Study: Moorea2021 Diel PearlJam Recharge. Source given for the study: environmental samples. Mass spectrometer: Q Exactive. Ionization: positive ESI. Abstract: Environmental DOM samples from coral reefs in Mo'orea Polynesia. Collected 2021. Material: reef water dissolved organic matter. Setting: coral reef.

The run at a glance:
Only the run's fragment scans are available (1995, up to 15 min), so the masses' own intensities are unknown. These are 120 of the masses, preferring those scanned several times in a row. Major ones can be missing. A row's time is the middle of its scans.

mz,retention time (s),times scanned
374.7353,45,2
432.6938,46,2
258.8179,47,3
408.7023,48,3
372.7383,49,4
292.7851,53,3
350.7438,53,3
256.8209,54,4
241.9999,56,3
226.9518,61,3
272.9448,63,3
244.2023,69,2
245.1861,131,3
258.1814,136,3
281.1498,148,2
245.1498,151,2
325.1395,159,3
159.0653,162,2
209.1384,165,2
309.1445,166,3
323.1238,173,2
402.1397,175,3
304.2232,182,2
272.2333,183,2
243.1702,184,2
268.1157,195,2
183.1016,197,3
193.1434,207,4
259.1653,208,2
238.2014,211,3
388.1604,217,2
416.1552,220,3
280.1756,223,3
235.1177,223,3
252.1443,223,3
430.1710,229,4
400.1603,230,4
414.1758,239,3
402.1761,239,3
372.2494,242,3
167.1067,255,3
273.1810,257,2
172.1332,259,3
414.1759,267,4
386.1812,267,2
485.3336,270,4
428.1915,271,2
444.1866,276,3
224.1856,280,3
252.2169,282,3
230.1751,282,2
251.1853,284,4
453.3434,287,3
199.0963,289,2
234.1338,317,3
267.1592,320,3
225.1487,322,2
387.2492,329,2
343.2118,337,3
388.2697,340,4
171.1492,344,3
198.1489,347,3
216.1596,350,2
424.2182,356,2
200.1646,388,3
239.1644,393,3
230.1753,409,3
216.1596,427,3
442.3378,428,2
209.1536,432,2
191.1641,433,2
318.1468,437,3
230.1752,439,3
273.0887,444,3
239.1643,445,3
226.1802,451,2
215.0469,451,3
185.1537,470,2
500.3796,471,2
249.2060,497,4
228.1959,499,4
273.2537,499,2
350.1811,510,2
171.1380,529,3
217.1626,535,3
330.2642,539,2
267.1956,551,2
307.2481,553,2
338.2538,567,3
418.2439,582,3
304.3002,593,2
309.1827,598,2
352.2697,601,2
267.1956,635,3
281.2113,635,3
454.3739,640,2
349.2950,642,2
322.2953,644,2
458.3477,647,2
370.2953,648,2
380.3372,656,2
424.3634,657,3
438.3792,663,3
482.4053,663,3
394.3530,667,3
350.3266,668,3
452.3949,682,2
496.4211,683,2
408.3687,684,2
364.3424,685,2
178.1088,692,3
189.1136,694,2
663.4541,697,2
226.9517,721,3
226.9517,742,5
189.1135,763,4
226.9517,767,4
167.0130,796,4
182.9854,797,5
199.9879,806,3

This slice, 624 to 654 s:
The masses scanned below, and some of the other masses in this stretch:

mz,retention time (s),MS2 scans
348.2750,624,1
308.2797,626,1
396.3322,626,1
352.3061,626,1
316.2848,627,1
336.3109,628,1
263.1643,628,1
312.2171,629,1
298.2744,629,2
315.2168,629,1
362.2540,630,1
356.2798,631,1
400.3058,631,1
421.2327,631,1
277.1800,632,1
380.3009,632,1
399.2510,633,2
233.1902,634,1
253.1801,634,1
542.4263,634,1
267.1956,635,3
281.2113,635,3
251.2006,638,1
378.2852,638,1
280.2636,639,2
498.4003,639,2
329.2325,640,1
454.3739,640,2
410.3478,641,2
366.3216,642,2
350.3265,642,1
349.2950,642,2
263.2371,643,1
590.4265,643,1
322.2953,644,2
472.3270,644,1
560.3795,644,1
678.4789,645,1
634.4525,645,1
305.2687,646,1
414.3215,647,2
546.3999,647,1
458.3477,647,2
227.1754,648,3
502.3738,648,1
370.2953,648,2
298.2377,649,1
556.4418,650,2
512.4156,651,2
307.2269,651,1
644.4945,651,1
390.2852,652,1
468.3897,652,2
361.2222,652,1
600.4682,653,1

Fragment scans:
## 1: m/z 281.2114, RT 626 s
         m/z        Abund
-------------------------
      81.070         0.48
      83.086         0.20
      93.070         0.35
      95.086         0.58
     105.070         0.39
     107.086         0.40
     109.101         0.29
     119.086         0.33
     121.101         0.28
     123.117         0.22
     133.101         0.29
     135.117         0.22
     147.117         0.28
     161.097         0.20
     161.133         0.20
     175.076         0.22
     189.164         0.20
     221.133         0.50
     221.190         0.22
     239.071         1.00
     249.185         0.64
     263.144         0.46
Ion formula C17H29O3+; adduct and structure open. (p = 1.00).
Annotated peaks:
  249.185: C16H25O2+
  221.190: C15H25O+
  189.164: C14H21+
  161.133: C12H17+
  147.117: C11H15+
  135.117: C10H15+
  133.101: C10H13+
  123.117: C9H15+
  121.101: C9H13+
  119.086: C9H11+
  109.101: C8H13+
  107.086: C8H11+
  105.070: C8H9+
  95.086: C7H11+
  93.070: C7H9+
  83.086: C6H11+
  81.070: C6H9+

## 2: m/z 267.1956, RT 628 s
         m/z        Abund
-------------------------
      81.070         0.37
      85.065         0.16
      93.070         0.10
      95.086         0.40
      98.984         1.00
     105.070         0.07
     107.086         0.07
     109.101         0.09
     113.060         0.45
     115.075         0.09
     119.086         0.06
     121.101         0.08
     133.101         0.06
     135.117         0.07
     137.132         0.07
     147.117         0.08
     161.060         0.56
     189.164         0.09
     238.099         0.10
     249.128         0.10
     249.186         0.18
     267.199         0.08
Ion formula C16H27O3+; adduct and structure open.

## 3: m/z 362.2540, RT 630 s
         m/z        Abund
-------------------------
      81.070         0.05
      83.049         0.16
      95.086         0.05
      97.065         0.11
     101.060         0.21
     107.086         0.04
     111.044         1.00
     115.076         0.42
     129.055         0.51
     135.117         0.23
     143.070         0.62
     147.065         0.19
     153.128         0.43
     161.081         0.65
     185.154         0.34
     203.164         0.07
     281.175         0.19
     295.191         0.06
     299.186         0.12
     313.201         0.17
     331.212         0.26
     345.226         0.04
Ion formula C18H36NO6+; adduct and structure open. (p = 1.00).
Annotated peaks:
  331.212: C17H31O6+
  313.201: C17H29O5+
  299.186: C16H27O5+
  295.191: C17H27O4+
  281.175: C16H25O4+
  203.164: C11H23O3+
  185.154: C11H21O2+
  161.081: C7H13O4+
  153.128: C10H17O+
  147.065: C6H11O4+
  143.070: C7H11O3+
  135.117: C10H15+
  129.055: C6H9O3+
  115.076: C6H11O2+
  111.044: C6H7O2+
  107.086: C8H11+
  101.060: C5H9O2+
  97.065: C6H9O+
  95.086: C7H11+
  83.049: C5H7O+
  81.070: C6H9+

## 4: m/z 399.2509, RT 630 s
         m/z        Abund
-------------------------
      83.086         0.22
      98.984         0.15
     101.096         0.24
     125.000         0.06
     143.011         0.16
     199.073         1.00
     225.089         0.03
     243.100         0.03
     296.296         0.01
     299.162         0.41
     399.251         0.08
Tri(butoxyethyl)phosphate, C18H39O7P, [M+H]+, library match (level 2). SMILES CCCCOCCOP(=O)(OCCOCCCC)OCCOCCCC.
Annotated peaks:
  399.251: C18H40O7P+ (precursor)
  299.162: C12H28O6P+
  243.100: C8H20O6P+
  225.089: C8H18O5P+
  199.073: C6H16O5P+
  143.011: C2H8O5P+
  125.000: C2H6O4P+
  101.096: C6H13O+
  98.984: H4O4P+
  83.086: C6H11+

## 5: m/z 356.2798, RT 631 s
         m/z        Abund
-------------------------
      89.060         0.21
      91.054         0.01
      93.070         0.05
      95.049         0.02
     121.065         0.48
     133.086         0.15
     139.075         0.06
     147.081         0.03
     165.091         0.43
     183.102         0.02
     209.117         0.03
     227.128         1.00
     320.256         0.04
Ion formula C20H38NO4+; adduct and structure open. (p = 1.00).
Annotated peaks:
  227.128: C12H19O4+
  165.091: C10H13O2+
  139.075: C8H11O2+
  121.065: C8H9O+
  93.070: C7H9+

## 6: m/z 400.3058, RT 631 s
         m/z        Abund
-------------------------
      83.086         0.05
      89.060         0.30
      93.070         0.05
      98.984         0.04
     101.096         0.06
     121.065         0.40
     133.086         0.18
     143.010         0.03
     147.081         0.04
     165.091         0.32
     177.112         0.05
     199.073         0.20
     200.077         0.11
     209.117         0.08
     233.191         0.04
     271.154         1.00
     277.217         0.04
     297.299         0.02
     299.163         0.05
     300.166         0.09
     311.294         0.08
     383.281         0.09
Ion formula C22H42NO5+; adduct and structure open. (p = 1.00).
Annotated peaks:
  383.281: C22H39O5+
  311.294: C20H39O2+
  271.154: C14H23O5+
  209.117: C12H17O3+
  165.091: C10H13O2+
  121.065: C8H9O+
  101.096: C6H13O+
  93.070: C7H9+
  83.086: C6H11+

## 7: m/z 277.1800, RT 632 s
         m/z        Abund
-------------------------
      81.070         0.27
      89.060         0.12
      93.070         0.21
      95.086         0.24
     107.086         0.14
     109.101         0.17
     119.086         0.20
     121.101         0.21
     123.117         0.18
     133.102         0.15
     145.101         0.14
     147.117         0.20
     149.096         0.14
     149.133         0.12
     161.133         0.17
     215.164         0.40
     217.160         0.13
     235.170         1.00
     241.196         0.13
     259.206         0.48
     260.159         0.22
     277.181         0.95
Ion formula C17H25O3+; adduct and structure open. (p = 0.99).
Annotated peaks:
  277.181: C17H25O3+ (precursor)
  235.170: C15H23O2+
  217.160: C15H21O+
  161.133: C12H17+
  149.133: C11H17+
  149.096: C10H13O+
  147.117: C11H15+
  145.101: C11H13+
  133.102: C10H13+
  123.117: C9H15+
  121.101: C9H13+
  119.086: C9H11+
  109.101: C8H13+
  107.086: C8H11+
  95.086: C7H11+
  93.070: C7H9+
  81.070: C6H9+

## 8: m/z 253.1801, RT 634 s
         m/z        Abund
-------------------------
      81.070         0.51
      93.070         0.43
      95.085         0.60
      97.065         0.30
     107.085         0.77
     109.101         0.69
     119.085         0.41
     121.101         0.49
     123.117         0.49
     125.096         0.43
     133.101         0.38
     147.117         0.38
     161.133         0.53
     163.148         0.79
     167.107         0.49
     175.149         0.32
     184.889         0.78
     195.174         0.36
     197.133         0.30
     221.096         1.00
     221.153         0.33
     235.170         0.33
Ion formula C15H25O3+; adduct and structure open. (p = 1.00).
Annotated peaks:
  235.170: C15H23O2+
  221.153: C14H21O2+
  195.174: C13H23O+
  175.149: C13H19+
  167.107: C10H15O2+
  163.148: C12H19+
  161.133: C12H17+
  147.117: C11H15+
  133.101: C10H13+
  125.096: C8H13O+
  123.117: C9H15+
  121.101: C9H13+
  119.085: C9H11+
  109.101: C8H13+
  107.085: C8H11+
  97.065: C6H9O+
  95.085: C7H11+
  93.070: C7H9+
  81.070: C6H9+

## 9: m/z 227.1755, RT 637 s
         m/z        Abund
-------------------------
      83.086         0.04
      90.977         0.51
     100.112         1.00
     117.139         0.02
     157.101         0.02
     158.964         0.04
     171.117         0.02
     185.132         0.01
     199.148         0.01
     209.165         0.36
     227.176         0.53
Tentatively 1,8-diazacyclotetradecane-2,7-dione, O=C1CCCCC(=O)NCCCCCCN1 (C12H22N2O2, [M+H]+). (p = 0.65).
Chance of each structure for C12H22N2O2 [M+H]+:
  1,8-diazacyclotetradecane-2,7-dione, O=C1CCCCC(=O)NCCCCCCN1: 65%
  other: 35%
Annotated peaks:
  227.176: C12H23N2O2+ (precursor)
  209.165: C12H21N2O+
  100.112: C6H14N+
  83.086: C6H11+

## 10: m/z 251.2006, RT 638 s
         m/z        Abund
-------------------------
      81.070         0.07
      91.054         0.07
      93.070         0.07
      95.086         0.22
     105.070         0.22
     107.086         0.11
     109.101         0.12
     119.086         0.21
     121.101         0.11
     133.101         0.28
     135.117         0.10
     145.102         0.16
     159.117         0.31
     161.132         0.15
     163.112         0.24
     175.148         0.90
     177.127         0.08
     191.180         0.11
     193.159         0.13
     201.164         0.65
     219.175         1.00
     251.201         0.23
Ion formula C16H27O2+; adduct and structure open. (p = 1.00).
Annotated peaks:
  251.201: C16H27O2+ (precursor)
  219.175: C15H23O+
  201.164: C15H21+
  193.159: C13H21O+
  191.180: C14H23+
  177.127: C12H17O+
  175.148: C13H19+
  163.112: C11H15O+
  161.132: C12H17+
  135.117: C10H15+
  133.101: C10H13+
  121.101: C9H13+
  119.086: C9H11+
  109.101: C8H13+
  107.086: C8H11+
  105.070: C8H9+
  95.086: C7H11+
  93.070: C7H9+
  91.054: C7H7+
  81.070: C6H9+

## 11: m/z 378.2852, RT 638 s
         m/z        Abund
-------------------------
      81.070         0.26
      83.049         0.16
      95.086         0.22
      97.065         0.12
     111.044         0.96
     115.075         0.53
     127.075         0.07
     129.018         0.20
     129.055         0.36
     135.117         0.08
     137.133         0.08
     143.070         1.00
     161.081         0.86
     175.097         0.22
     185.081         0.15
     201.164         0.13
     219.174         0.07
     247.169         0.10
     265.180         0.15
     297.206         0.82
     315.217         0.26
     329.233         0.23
C19H40NO6+; most likely C19H36O6 as [M+NH4]+. No structure assigned. (p = 0.94).
Annotated peaks:
  329.233: C18H33O5+
  315.217: C17H31O5+
  297.206: C17H29O4+
  265.180: C16H25O3+
  247.169: C16H23O2+
  201.164: C15H21+
  185.081: C9H13O4+
  175.097: C8H15O4+
  161.081: C7H13O4+
  143.070: C7H11O3+
  137.133: C10H17+
  135.117: C10H15+
  129.055: C6H9O3+
  129.018: C5H5O4+
  127.075: C7H11O2+
  115.075: C6H11O2+
  111.044: C6H7O2+
  97.065: C6H9O+
  95.086: C7H11+
  83.049: C5H7O+
  81.070: C6H9+

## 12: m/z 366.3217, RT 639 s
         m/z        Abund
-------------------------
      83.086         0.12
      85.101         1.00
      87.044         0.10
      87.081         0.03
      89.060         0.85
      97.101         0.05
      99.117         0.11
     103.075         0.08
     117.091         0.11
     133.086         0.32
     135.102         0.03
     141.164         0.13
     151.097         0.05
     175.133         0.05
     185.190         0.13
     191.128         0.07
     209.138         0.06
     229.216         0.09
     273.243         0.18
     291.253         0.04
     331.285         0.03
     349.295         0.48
C19H44NO5+; most likely C19H40O5 as [M+NH4]+. No structure assigned. (p = 0.99).
Annotated peaks:
  349.295: C19H41O5+
  273.243: C16H33O3+
  209.138: C9H21O5+
  191.128: C9H19O4+
  185.190: C12H25O+
  175.133: C9H19O3+
  151.097: C6H15O4+
  141.164: C10H21+
  117.091: C6H13O2+
  103.075: C5H11O2+
  99.117: C7H15+
  97.101: C7H13+
  87.044: C4H7O2+
  85.101: C6H13+
  83.086: C6H11+

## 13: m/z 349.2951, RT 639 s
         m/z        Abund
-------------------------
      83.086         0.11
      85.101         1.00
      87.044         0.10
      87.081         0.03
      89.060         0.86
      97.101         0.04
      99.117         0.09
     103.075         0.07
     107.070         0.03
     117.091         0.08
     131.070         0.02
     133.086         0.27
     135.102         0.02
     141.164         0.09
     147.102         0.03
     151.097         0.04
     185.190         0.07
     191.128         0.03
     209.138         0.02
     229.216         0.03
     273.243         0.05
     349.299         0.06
Appears at about the same time as scan 12, and the two masses fit one molecule, C19H40O5, as [M+NH4]+ there and [M+H]+ here. The ion is then C19H41O5+.
Annotated peaks:
  349.299: C19H41O5+ (precursor)
  273.243: C16H33O3+
  185.190: C12H25O+
  141.164: C10H21+
  117.091: C6H13O2+
  103.075: C5H11O2+
  99.117: C7H15+
  97.101: C7H13+
  87.044: C4H7O2+
  85.101: C6H13+
  83.086: C6H11+

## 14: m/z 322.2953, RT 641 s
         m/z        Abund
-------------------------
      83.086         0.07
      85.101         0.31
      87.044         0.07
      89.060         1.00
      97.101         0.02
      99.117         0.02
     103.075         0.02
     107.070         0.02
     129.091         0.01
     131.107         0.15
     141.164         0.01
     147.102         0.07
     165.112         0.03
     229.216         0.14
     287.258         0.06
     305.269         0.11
C17H40NO4+; most likely C17H36O4 as [M+NH4]+. No structure assigned. (p = 0.99).
Chance of each structure for C17H36O4 [M+NH4]+:
  CCCCCCCCCCOCCOCCOCC(C)O (in silico): 16%
  other: 84%
Annotated peaks:
  305.269: C17H37O4+
  287.258: C17H35O3+
  229.216: C14H29O2+
  147.102: C7H15O3+
  131.107: C7H15O2+
  87.044: C4H7O2+
  85.101: C6H13+
  83.086: C6H11+

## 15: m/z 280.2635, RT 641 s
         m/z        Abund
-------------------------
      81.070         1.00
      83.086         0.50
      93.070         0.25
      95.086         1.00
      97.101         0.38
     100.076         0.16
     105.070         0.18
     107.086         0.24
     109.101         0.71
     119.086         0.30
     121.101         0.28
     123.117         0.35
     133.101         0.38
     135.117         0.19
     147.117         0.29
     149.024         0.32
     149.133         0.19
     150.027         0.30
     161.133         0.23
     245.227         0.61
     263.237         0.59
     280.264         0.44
Ion formula C18H34NO+; adduct and structure open. (p = 0.99).
Annotated peaks:
  280.264: C18H34NO+ (precursor)
  263.237: C18H31O+
  245.227: C18H29+
  149.133: C11H17+
  147.117: C11H15+
  135.117: C10H15+
  133.101: C10H13+
  123.117: C9H15+
  121.101: C9H13+
  119.086: C9H11+
  109.101: C8H13+
  107.086: C8H11+
  105.070: C8H9+
  100.076: C5H10NO+
  97.101: C7H13+
  95.086: C7H11+
  93.070: C7H9+
  83.086: C6H11+
  81.070: C6H9+

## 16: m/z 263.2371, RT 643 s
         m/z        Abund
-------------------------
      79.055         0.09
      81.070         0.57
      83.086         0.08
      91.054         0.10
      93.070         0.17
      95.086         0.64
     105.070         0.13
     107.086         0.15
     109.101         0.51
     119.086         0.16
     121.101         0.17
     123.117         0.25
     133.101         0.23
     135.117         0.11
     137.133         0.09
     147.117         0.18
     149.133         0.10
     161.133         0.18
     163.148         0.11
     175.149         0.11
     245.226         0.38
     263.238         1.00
Ion formula C18H31O+; adduct and structure open. (p = 1.00).
Annotated peaks:
  263.238: C18H31O+ (precursor)
  245.226: C18H29+
  175.149: C13H19+
  163.148: C12H19+
  161.133: C12H17+
  149.133: C11H17+
  147.117: C11H15+
  137.133: C10H17+
  135.117: C10H15+
  133.101: C10H13+
  123.117: C9H15+
  121.101: C9H13+
  119.086: C9H11+
  109.101: C8H13+
  107.086: C8H11+
  105.070: C8H9+
  95.086: C7H11+
  93.070: C7H9+
  91.054: C7H7+
  83.086: C6H11+
  81.070: C6H9+
  79.055: C6H7+

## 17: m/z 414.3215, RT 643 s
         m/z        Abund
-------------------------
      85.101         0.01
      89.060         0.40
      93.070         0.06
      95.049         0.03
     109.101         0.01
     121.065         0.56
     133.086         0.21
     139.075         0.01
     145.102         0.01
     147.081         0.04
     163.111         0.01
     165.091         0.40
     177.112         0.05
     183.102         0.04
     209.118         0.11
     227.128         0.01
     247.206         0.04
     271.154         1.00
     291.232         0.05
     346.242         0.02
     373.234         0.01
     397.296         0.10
Ion formula C23H44NO5+; adduct and structure open. (p = 1.00).
Annotated peaks:
  397.296: C23H41O5+
  271.154: C14H23O5+
  209.118: C12H17O3+
  165.091: C10H13O2+
  147.081: C10H11O+
  121.065: C8H9O+
  93.070: C7H9+

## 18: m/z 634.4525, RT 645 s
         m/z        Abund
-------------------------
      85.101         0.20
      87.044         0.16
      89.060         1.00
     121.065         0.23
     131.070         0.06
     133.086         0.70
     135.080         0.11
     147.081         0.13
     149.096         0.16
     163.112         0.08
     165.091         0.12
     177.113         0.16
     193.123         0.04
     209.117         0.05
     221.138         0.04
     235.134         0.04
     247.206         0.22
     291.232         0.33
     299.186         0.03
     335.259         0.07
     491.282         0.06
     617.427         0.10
Nonoxynol-9, C33H60O10, [M+NH4]+, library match (level 2). SMILES CCCCCCCCCc1ccc(OCCOCCOCCOCCOCCOCCOCCOCCOCCO)cc1.
Annotated peaks:
  617.427: C33H61O10+
  335.259: C21H35O3+
  291.232: C19H31O2+
  247.206: C17H27O+
  221.138: C10H21O5+
  209.117: C12H17O3+
  193.123: C12H17O2+
  177.113: C8H17O4+
  165.091: C10H13O2+
  163.112: C11H15O+
  149.096: C10H13O+
  147.081: C10H11O+
  135.080: C9H11O+
  133.086: C6H13O3+
  131.070: C6H11O3+
  121.065: C8H9O+
  89.060: C4H9O2+
  87.044: C4H7O2+
  85.101: C6H13+

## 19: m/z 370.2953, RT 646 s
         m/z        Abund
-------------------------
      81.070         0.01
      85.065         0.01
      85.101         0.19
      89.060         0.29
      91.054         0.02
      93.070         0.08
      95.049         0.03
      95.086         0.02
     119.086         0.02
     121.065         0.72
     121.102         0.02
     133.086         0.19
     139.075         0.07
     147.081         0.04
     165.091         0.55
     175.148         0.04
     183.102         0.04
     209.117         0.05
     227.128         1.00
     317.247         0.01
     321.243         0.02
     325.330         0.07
C21H40NO4+; most likely C21H36O4 as [M+NH4]+. No structure assigned. (p = 0.99).
Chance of each structure for C21H36O4 [M+NH4]+:
  CCCCCCC(C)(C)c1ccc(OCCOCCOCCO)cc1: 29%
  other: 71%
Annotated peaks:
  227.128: C12H19O4+
  165.091: C10H13O2+
  147.081: C10H11O+
  139.075: C8H11O2+
  121.065: C8H9O+
  93.070: C7H9+
  85.101: C6H13+

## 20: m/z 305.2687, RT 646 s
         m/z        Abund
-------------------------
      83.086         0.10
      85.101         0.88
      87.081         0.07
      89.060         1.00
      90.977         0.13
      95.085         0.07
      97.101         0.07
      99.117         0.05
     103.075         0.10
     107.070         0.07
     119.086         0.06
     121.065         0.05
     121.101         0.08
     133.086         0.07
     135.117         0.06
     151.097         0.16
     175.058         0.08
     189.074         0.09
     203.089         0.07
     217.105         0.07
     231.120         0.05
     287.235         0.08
Appears at about the same time as scan 14, and the two masses fit one molecule, C17H36O4, as [M+NH4]+ there and [M+H]+ here. That would make the ion C17H37O4+.
Chance of each structure for C17H36O4 [M+H]+:
  CCCCCCCCCCOCCOCCOCC(C)O (in silico): 17%
  CCCCCCCCCCOCCOCCOCCCO (in silico): 3%
  other: 80%
Annotated peaks:
  151.097: C6H15O4+
  135.117: C10H15+
  121.101: C9H13+
  119.086: C9H11+
  107.070: C4H11O3+
  103.075: C5H11O2+
  99.117: C7H15+
  97.101: C7H13+
  95.085: C7H11+
  87.081: C5H11O+
  85.101: C6H13+
  83.086: C6H11+

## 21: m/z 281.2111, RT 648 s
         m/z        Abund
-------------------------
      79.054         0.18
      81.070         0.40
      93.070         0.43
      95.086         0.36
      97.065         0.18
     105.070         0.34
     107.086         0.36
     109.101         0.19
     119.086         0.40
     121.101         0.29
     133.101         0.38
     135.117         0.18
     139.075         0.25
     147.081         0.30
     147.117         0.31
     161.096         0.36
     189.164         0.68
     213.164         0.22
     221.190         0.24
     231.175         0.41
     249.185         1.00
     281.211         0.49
Ion formula C17H29O3+; adduct and structure open. (p = 1.00).
Annotated peaks:
  281.211: C17H29O3+ (precursor)
  249.185: C16H25O2+
  231.175: C16H23O+
  221.190: C15H25O+
  213.164: C16H21+
  189.164: C14H21+
  147.117: C11H15+
  147.081: C10H11O+
  139.075: C8H11O2+
  135.117: C10H15+
  133.101: C10H13+
  121.101: C9H13+
  119.086: C9H11+
  109.101: C8H13+
  107.086: C8H11+
  105.070: C8H9+
  97.065: C6H9O+
  95.086: C7H11+
  93.070: C7H9+
  81.070: C6H9+
  79.054: C6H7+

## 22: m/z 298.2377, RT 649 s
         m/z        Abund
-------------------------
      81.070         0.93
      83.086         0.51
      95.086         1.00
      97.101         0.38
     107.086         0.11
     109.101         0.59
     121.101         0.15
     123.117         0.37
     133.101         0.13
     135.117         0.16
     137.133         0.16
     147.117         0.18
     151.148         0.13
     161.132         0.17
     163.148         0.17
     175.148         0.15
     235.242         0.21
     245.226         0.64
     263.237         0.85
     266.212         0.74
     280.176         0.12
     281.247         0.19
Ion formula C17H32NO3+; adduct and structure open. (p = 0.99).
Annotated peaks:
  266.212: C16H28NO2+
  163.148: C12H19+
  161.132: C12H17+
  151.148: C11H19+
  147.117: C11H15+
  137.133: C10H17+
  135.117: C10H15+
  133.101: C10H13+
  123.117: C9H15+
  121.101: C9H13+
  109.101: C8H13+
  107.086: C8H11+
  97.101: C7H13+
  95.086: C7H11+
  83.086: C6H11+
  81.070: C6H9+

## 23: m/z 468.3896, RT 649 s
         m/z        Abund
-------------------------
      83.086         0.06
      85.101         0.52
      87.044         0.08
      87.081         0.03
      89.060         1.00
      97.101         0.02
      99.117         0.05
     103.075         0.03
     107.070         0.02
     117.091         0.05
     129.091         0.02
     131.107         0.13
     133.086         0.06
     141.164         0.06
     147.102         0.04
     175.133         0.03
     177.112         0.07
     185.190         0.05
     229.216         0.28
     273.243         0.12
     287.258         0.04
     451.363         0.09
C24H54NO7+; most likely C24H50O7 as [M+NH4]+. No structure assigned. (p = 0.99).
Annotated peaks:
  451.363: C24H51O7+
  229.216: C14H29O2+
  185.190: C12H25O+
  141.164: C10H21+
  131.107: C7H15O2+
  117.091: C6H13O2+
  99.117: C7H15+
  87.044: C4H7O2+
  85.101: C6H13+
  83.086: C6H11+

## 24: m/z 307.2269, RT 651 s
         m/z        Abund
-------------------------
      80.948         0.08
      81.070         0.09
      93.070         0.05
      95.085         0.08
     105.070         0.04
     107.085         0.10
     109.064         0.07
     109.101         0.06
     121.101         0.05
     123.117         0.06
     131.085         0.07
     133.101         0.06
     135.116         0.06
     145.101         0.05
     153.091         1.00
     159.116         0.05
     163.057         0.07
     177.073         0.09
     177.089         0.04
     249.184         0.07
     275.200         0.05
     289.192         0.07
Ion formula C19H31O3+; adduct and structure open. (p = 1.00).
Annotated peaks:
  153.091: C9H13O2+
  145.101: C11H13+
  135.116: C10H15+
  133.101: C10H13+
  123.117: C9H15+
  121.101: C9H13+
  109.101: C8H13+
  109.064: C7H9O+
  107.085: C8H11+
  105.070: C8H9+
  95.085: C7H11+
  93.070: C7H9+
  81.070: C6H9+

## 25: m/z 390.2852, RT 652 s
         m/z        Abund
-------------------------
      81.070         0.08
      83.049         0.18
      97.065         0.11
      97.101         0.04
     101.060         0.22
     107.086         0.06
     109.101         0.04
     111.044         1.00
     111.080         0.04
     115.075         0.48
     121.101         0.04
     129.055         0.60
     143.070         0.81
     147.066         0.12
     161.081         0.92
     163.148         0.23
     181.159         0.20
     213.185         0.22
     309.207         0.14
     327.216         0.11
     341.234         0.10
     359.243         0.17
C20H40NO6+; most likely C20H36O6 as [M+NH4]+. No structure assigned. (p = 1.00).
Annotated peaks:
  359.243: C19H35O6+
  309.207: C18H29O4+
  213.185: C13H25O2+
  181.159: C12H21O+
  163.148: C12H19+
  161.081: C7H13O4+
  147.066: C6H11O4+
  143.070: C7H11O3+
  129.055: C6H9O3+
  121.101: C9H13+
  115.075: C6H11O2+
  111.044: C6H7O2+
  109.101: C8H13+
  107.086: C8H11+
  101.060: C5H9O2+
  97.101: C7H13+
  97.065: C6H9O+
  83.049: C5H7O+
  81.070: C6H9+

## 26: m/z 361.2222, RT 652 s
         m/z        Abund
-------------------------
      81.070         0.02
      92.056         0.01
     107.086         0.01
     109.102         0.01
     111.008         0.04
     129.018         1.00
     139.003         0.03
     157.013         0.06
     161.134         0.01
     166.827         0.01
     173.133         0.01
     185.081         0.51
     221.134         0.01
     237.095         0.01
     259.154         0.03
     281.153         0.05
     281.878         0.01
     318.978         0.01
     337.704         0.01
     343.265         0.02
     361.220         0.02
Neutral formula C18H32O7 ([M+H]+); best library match Tributyl citrate, SMILES CCCCOC(=O)CC(O)(CC(=O)OCCCC)C(=O)OCCCC.
Annotated peaks:
  361.220: C18H33O7+ (precursor)
  185.081: C9H13O4+
  157.013: C6H5O5+
  129.018: C5H5O4+
  111.008: C5H3O3+

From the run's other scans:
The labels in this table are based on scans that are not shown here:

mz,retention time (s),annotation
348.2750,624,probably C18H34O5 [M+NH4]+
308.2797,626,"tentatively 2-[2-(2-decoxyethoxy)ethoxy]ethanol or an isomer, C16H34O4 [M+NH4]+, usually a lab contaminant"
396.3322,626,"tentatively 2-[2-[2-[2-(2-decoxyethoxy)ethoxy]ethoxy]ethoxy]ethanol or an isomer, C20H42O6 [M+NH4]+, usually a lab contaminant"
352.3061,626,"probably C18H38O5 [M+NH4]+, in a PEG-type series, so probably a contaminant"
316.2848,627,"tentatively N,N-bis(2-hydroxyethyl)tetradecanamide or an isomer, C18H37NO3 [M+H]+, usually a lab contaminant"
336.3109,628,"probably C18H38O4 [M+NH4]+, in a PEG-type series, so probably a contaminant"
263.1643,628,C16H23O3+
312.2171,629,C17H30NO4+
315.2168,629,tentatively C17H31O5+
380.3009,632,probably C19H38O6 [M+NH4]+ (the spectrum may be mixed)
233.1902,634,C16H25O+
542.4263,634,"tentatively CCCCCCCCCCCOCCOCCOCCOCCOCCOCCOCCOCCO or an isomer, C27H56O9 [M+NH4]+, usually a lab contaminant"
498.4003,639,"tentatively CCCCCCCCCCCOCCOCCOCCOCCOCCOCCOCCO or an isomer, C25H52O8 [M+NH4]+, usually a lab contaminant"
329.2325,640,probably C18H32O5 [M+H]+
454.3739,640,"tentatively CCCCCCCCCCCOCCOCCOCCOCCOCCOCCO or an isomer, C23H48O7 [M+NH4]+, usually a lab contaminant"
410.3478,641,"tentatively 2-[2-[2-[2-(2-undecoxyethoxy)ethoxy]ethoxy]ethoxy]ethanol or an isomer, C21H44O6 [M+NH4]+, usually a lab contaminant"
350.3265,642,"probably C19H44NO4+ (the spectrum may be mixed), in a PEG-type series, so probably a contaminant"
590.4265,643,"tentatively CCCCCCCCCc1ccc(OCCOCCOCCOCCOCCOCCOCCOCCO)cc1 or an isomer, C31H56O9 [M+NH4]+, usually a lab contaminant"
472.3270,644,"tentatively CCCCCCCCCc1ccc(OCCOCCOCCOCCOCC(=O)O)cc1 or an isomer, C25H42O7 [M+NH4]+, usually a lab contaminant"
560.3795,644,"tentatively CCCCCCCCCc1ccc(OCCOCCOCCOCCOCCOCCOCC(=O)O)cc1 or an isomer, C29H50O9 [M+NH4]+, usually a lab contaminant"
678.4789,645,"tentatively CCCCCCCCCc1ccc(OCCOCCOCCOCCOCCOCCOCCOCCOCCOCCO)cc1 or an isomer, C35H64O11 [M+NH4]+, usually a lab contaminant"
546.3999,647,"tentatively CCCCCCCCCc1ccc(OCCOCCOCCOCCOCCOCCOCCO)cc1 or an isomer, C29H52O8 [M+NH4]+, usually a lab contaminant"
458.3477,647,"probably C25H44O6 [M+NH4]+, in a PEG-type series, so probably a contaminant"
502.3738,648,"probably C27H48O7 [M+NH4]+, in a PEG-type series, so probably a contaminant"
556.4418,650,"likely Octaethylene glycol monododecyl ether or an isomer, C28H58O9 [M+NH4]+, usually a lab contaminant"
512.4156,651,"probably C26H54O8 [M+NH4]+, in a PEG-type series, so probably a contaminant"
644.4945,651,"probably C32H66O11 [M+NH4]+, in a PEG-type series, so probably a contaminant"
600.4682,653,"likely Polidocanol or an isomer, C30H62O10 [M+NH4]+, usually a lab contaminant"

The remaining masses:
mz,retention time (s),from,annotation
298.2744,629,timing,"probably [M+H-H2O]+ of the molecule that gives 316.2848 (tentatively N,N-bis(2-hydroxyethyl)tetradecanamide or an isomer), usually a lab contaminant"
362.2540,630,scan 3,C18H36NO6+
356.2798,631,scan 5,C20H38NO4+
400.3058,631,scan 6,C22H42NO5+
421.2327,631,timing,"probably [M+Na]+ of the molecule that gives 399.2510 (putatively Tri(butoxyethyl)phosphate), usually a lab contaminant"
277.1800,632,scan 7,C17H25O3+
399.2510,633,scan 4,"putatively Tri(butoxyethyl)phosphate, C18H39O7P [M+H]+, usually a lab contaminant"
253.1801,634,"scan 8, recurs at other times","C15H25O3+ (perhaps background, or a peak's tail)"
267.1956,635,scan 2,probably C16H27O3+
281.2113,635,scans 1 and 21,C17H29O3+
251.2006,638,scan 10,C16H27O2+
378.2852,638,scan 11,probably C19H36O6 [M+NH4]+
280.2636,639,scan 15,C18H34NO+
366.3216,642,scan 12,"probably C19H40O5 [M+NH4]+, in a PEG-type series, so probably a contaminant"
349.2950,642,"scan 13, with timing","probably [M+H]+ of the molecule that gives 366.3216 (C19H40O5), in a PEG-type series, so probably a contaminant"
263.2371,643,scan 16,C18H31O+
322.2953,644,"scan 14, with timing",probably [M+NH4]+ of the molecule that gives 305.2687 (C17H36O4)
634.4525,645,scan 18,"putatively Nonoxynol-9, C33H60O10 [M+NH4]+, usually a lab contaminant"
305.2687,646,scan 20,probably C17H36O4 [M+H]+
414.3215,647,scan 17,"C23H44NO5+, in a PEG-type series, so probably a contaminant"
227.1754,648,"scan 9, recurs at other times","tentatively 1,8-diazacyclotetradecane-2,7-dione, C12H22N2O2 [M+H]+, usually a lab contaminant (perhaps background, or a peak's tail)"
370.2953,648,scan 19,"probably C21H36O4 [M+NH4]+, in a PEG-type series, so probably a contaminant"
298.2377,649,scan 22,C17H32NO3+
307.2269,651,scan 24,C19H31O3+
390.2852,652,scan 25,probably C20H36O6 [M+NH4]+
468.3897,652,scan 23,"probably C24H50O7 [M+NH4]+, in a PEG-type series, so probably a contaminant"
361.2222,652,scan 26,"putatively Tributyl citrate, C18H32O7 [M+H]+, usually a lab contaminant"

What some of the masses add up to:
- At 627 s, 2 masses probably come from one molecule, tentatively N,N-bis(2-hydroxyethyl)tetradecanamide or an isomer (C18H37NO3), usually a lab contaminant: 316.2848 [M+H]+ and 298.2744 [M+H-H2O]+.
- At 633 s, 2 masses probably come from one molecule, putatively Tri(butoxyethyl)phosphate (C18H39O7P), usually a lab contaminant: 399.2510 [M+H]+ and 421.2327 [M+Na]+.
- At 642 s, 2 masses probably come from one molecule, C19H40O5, in a PEG-type series, so probably a contaminant: 366.3216 [M+NH4]+ and 349.2950 [M+H]+.
- At 646 s, 2 masses probably come from one molecule, C17H36O4: 305.2687 [M+H]+ and 322.2953 [M+NH4]+.